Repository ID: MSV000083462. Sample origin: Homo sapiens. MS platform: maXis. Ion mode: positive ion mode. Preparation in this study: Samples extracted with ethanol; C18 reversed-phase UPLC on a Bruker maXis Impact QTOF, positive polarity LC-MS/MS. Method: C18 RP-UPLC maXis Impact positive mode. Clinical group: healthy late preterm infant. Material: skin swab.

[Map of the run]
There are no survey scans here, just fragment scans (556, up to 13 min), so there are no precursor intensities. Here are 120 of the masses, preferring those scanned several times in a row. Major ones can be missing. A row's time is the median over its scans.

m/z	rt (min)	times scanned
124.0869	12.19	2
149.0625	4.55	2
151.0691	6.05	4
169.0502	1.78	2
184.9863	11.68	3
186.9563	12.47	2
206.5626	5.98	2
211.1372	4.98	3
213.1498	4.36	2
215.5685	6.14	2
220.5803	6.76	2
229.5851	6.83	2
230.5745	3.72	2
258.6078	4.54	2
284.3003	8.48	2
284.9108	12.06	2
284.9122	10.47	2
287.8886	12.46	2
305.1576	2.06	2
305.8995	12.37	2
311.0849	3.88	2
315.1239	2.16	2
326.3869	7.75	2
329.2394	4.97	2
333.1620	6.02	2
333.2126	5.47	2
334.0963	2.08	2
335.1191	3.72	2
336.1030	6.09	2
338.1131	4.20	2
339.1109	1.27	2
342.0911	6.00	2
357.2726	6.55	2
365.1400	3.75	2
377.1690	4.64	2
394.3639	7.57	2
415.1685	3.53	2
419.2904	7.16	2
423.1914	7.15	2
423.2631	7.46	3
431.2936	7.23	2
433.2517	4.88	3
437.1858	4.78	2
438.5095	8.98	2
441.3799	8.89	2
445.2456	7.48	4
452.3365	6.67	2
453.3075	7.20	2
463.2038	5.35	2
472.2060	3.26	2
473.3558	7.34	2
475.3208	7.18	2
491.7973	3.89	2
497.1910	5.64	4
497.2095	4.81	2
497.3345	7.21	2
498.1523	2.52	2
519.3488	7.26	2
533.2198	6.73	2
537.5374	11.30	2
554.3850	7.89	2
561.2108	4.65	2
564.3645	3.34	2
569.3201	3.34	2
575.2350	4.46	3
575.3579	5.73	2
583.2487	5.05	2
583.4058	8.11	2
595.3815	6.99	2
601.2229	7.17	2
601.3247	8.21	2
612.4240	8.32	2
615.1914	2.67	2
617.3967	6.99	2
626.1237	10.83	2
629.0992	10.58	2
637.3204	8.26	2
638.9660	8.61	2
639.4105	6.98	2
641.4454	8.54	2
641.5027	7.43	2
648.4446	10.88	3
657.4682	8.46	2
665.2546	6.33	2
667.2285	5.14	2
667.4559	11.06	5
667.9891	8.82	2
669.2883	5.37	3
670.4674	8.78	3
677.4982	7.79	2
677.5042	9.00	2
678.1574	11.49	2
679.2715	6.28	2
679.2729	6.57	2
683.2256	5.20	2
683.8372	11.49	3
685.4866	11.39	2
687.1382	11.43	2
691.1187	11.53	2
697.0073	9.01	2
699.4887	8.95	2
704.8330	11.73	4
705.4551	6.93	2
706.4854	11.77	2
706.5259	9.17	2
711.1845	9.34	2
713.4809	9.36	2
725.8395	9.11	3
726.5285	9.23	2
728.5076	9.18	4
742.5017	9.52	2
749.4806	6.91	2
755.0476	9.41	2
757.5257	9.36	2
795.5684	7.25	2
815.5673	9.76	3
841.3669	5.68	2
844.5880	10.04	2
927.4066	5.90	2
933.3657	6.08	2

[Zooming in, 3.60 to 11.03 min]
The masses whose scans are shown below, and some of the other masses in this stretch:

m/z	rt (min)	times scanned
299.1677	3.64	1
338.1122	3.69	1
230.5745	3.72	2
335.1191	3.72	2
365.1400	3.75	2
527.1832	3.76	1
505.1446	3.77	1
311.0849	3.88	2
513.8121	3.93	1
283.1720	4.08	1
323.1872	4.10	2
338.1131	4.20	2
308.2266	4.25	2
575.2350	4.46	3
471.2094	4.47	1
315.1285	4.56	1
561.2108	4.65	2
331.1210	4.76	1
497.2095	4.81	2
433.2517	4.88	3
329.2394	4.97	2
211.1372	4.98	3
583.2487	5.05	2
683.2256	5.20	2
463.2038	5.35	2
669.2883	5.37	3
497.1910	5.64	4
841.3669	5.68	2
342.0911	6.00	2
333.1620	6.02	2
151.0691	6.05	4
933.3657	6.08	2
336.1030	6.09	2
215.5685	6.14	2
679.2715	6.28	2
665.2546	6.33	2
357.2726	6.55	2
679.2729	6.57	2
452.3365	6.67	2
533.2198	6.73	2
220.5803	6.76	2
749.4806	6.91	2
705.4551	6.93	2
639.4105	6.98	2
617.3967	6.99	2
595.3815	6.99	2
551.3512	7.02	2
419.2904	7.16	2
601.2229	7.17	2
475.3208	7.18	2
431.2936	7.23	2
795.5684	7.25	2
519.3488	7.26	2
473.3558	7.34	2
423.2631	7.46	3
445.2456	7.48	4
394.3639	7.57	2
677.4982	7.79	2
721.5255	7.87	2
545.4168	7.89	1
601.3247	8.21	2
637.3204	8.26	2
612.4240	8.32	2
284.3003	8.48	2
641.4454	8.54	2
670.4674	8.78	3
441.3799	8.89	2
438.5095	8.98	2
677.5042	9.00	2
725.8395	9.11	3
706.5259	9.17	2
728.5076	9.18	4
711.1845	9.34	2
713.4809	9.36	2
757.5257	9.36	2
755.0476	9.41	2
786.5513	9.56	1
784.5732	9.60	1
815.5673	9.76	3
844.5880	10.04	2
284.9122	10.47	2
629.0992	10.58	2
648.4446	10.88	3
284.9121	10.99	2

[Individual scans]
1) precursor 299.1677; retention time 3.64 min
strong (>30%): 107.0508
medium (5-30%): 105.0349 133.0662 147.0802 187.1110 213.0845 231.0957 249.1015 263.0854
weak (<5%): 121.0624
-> Composition C19H23O3+; not identified further. This scan alone may not settle the call.
Assigned peaks:
  105.0349 = C7H5O+ (C12H18O2 lost)
  107.0508 = C7H7O+ (C12H16O2 lost)
  133.0662 = C9H9O+ (C10H14O2 lost)
  147.0802 = C10H11O+ (C9H12O2 lost)
  187.1110 = C13H15O+ (C6H8O2 lost)
Possible structures for C19H22O3 [M+H]+ (probability):
  0.26 1,7-bis(4-hydroxyphenyl)heptan-3-one, O=C(CCCCc1ccc(O)cc1)CCc1ccc(O)cc1
  0.06 5-Hydroxy-7-(4-hydroxyphenyl)-1-phenylheptan-3-one, O=C(CCc1ccccc1)CC(O)CCc1ccc(O)cc1
  0.68 something else

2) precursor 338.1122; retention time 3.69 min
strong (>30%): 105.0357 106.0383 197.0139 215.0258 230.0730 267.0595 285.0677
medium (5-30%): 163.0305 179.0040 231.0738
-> Ion formula probably C18H18NaO5+. The selected precursor is its M+1 isotope peak.

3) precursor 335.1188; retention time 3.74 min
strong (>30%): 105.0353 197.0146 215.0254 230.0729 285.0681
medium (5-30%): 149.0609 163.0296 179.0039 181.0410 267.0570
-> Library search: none. Tentative formulas, best first: C15H19N4O3S+ 0.18. Neutral losses: C5H8 to 267.0570.

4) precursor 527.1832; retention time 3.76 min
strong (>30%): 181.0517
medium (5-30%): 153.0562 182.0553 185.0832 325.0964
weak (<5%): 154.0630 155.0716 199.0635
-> [M+H]+ of C24H30O13; a weak lead is COc1cc(C(=O)OCC2OC(Oc3cc(OC)c(OC)c(OC)c3)C(O)C(O)C2O)cc(OC)c1O or something close to it. Likely class: Tannins.
Assigned peaks:
  153.0562 = C8H9O3+
  181.0517 = C9H9O4+
  185.0832 = C9H13O4+
Possible structures for C24H30O13 [M+H]+ (probability):
  0.12 COc1cc(C(=O)OCC2OC(Oc3cc(OC)c(OC)c(OC)c3)C(O)C(O)C2O)cc(OC)c1O
  0.04 COc1cc(OC)c(OC2OC(COC(=O)c3cc(OC)c(O)c(OC)c3)C(O)C(O)C2O)c(OC)c1 (in silico)
  0.84 something else

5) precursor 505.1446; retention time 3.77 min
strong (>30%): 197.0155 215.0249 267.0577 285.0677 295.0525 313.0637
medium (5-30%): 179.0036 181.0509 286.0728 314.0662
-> Likely iron adduct ion: FeC17H34N2O10Na+.

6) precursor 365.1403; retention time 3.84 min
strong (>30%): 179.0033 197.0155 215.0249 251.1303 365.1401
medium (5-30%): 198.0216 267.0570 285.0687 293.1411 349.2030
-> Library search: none. No confident formula.

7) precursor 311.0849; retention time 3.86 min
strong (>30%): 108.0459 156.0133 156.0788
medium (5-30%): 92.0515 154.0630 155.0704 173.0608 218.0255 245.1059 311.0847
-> [M+H]+ of C12H14N4O4S; a weak lead is Sulfadimethoxine, COc1cc(NS(=O)(=O)c2ccc(N)cc2)nc(OC)n1 or something close to it. This scan alone may not settle the call.
Assigned peaks:
  108.0459 = C6H6NO+
  155.0704 = C8H11O3+ (C4H4N4OS lost)
  156.0133 = C6H6NO2S+ (C6H9N3O2 lost)
  245.1059 = C12H13N4O2+ (H2O2S lost)
  311.0847 = C12H15N4O4S+ (precursor)
Possible structures for C12H14N4O4S [M+H]+ (probability):
  0.24 Sulfadimethoxine, COc1cc(NS(=O)(=O)c2ccc(N)cc2)nc(OC)n1
  0.07 Sulfadoxine, COc1ncnc(NS(=O)(=O)c2ccc(N)cc2)c1OC
  0.03 sulphamoprine, COc1cc(OC)nc(NS(=O)(=O)c2ccc(N)cc2)n1
  0.66 something else

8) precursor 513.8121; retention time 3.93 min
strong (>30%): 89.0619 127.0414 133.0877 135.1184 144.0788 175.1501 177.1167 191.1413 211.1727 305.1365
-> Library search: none. No confident formula. Small ions: 135.1184 C10H15+.

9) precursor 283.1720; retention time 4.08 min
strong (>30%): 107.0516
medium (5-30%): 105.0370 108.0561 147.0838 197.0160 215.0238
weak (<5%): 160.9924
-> Ion formula probably C19H23O2+. This scan alone may not settle the call. Much of the strong signal is not assigned to this ion.

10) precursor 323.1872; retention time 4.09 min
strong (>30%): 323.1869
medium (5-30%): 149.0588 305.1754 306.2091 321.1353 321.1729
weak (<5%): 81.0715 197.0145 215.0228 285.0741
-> Ion formula probably C18H27O5+. This scan alone may not settle the call.

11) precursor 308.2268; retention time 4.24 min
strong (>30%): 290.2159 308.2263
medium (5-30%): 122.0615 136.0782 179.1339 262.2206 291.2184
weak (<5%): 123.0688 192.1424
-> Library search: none. No confident formula. Neutral losses: H2O to 290.2159, CH2O2 to 262.2206.

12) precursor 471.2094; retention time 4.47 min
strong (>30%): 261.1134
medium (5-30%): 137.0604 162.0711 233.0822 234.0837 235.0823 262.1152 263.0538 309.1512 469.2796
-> Likely formula C23H32N2O7 ([M+Na]+, ion C23H32N2NaO7+). Another ion of the same compound would help confirm this.
Assigned peaks:
  137.0604 = C8H9O2+
  233.0822 = C13H13O4+
  261.1134 = C15H17O4+
  309.1512 = C20H21O3+

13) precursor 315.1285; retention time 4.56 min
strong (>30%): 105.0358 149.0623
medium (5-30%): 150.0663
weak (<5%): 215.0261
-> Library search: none. Tentative formulas, best first: C16H19N4OS+ 0.54. Top candidate: [M+H]+ of C16H18N4OS.

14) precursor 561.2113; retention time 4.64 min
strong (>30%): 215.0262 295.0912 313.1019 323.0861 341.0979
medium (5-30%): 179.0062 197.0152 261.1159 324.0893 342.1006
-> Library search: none. Tentative formulas, best first: C27H33N2O11+ 0.21.

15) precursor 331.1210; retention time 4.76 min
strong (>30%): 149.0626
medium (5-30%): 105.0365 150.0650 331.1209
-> Ion formula probably C18H19O6+. This scan alone may not settle the call. Much of the strong signal is not assigned to this ion.

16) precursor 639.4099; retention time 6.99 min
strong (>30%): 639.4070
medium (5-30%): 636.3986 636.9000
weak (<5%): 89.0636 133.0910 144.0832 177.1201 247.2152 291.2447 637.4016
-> Ion formula probably C33H60NaO10+. This scan alone may not settle the call.

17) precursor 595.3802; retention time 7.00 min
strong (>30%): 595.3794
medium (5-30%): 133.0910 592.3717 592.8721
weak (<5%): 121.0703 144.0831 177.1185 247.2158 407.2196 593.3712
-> Ion formula probably C31H56NaO9+. This scan alone may not settle the call.

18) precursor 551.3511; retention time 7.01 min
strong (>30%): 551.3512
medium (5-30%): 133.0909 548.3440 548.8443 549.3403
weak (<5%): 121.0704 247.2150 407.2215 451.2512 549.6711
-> Ion formula probably C29H52NaO8+. Another ion of the same compound would help confirm this.

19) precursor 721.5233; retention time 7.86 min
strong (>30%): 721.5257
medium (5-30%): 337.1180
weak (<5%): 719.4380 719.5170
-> Composition C40H74NaO9+; not identified further. Another ion of the same compound would help confirm this.

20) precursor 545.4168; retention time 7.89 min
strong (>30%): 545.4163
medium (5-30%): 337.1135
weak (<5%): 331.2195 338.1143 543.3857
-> Ion formula probably C32H58NaO5+. Another ion of the same compound would help confirm this.

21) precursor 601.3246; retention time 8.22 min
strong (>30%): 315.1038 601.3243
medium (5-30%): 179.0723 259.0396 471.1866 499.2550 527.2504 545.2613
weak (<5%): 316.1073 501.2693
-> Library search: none. Tentative formulas, best first: C30H49O12+ 0.25. Neutral losses: C4H8 to 545.2613.

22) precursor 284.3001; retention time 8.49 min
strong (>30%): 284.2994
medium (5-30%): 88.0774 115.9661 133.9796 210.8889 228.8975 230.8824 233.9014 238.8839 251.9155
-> Likely inorganic or metal-containing ion. This scan alone may not settle the call.

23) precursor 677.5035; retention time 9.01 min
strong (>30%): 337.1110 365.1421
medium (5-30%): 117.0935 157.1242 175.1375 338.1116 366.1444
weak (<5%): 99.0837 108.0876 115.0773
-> Ion formula probably C37H70N2NaO7+. This scan alone may not settle the call.

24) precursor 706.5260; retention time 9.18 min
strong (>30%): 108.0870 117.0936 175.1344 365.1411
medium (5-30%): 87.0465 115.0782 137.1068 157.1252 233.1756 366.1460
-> Ion formula probably C41H73NO6P+. Another ion of the same compound would help confirm this.

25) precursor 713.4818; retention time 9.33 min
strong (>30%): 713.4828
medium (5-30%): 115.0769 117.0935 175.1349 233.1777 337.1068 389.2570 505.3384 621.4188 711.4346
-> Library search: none. No confident formula.

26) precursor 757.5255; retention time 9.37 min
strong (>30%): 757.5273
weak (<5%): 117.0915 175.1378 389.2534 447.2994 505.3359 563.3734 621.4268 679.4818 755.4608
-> Ion formula probably C42H75N2NaO6P+. Another ion of the same compound would help confirm this.
Assigned peaks:
  117.0915 = C6H13O2+
  757.5273 = C42H75N2NaO6P+ (precursor)

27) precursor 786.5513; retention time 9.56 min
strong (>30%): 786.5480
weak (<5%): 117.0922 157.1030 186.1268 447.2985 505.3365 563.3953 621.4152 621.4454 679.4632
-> Ion formula probably C44H78NNaO7P+. Another ion of the same compound would help confirm this.
Assigned peaks:
  117.0922 = C6H13O2+
  157.1030 = C12H13+
  786.5480 = C44H78NNaO7P+ (precursor)

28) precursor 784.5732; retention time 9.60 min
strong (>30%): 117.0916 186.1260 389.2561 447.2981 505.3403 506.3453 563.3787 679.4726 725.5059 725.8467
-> Ion formula probably C44H83NO6PS+. This scan alone may not settle the call.

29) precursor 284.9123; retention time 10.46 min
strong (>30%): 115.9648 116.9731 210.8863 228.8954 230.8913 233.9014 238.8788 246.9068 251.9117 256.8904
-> Likely inorganic or metal-containing ion.

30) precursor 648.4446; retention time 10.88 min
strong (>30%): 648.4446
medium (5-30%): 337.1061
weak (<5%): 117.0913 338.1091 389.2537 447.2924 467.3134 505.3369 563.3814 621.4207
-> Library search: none. Tentative formulas, best first: C37H62NO8+ 0.13.

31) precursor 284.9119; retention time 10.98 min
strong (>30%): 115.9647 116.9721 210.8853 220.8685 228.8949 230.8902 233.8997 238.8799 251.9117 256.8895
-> Likely inorganic or metal-containing ion.

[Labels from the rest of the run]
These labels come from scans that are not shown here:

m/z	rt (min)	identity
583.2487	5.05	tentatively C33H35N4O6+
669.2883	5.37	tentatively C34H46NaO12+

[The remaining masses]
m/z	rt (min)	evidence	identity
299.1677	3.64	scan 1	probably C19H23O3+
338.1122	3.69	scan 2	perhaps an isotope peak of C18H18NaO5+
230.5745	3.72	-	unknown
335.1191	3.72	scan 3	unknown
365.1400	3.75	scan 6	unknown
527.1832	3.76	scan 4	tentatively COc1cc(C(=O)OCC2OC(Oc3cc(OC)c(OC)c(OC)c3)C(O)C(O)C2O)cc(OC)c1O or an isomer, C24H30O13 [M+H]+
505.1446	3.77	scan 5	probably an iron adduct ion
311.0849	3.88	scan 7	tentatively Sulfadimethoxine or an isomer, C12H14N4O4S [M+H]+, often an added standard
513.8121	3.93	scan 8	unknown
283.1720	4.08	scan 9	tentatively C19H23O2+ (the spectrum may be mixed)
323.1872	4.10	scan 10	tentatively C18H27O5+
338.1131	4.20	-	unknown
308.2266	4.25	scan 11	unknown
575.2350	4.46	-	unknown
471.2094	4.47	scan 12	probably C23H32N2O7 [M+Na]+
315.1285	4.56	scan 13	unknown
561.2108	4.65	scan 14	unknown
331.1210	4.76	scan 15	tentatively C18H19O6+ (the spectrum may be mixed)
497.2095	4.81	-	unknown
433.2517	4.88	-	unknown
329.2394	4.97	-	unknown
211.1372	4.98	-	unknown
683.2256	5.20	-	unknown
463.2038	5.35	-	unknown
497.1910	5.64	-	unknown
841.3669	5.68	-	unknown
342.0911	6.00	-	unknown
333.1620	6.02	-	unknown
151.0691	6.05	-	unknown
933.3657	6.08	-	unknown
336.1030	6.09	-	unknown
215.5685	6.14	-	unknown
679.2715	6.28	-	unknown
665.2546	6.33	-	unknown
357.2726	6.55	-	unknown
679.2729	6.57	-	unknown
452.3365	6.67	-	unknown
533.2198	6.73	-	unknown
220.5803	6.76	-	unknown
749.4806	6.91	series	probably an ethoxylated polymer, one of a series with steps of C2H4O
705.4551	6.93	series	probably an ethoxylated polymer, one of a series with steps of C2H4O
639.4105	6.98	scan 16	tentatively C33H60NaO10+, in a PEG-type series, so probably a contaminant
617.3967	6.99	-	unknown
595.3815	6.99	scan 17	tentatively C31H56NaO9+, in a PEG-type series, so probably a contaminant
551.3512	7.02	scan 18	tentatively C29H52NaO8+, in a PEG-type series, so probably a contaminant
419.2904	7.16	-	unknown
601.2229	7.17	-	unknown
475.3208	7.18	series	probably an ethoxylated polymer, one of a series with steps of C2H4O
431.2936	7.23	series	probably an ethoxylated polymer, one of a series with steps of C2H4O
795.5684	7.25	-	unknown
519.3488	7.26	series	probably an ethoxylated polymer, one of a series with steps of C2H4O
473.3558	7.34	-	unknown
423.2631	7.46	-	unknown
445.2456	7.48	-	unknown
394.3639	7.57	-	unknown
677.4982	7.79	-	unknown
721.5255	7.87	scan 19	probably C40H74NaO9+
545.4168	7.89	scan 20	tentatively C32H58NaO5+
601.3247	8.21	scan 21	unknown
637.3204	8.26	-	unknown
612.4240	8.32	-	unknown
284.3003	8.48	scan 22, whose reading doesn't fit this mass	unknown
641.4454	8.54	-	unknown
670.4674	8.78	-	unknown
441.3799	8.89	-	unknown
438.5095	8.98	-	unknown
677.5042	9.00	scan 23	tentatively C37H70N2NaO7+
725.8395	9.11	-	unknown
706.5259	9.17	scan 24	tentatively C41H73NO6P+
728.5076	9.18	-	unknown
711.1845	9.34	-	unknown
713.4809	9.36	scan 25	unknown
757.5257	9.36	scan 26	tentatively C42H75N2NaO6P+
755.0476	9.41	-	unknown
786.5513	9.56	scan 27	tentatively C44H78NNaO7P+
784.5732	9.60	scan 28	tentatively C44H83NO6PS+
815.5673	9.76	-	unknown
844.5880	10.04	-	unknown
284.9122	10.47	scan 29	probably an inorganic or metal-containing ion
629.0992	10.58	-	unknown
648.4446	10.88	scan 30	unknown
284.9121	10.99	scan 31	probably an inorganic or metal-containing ion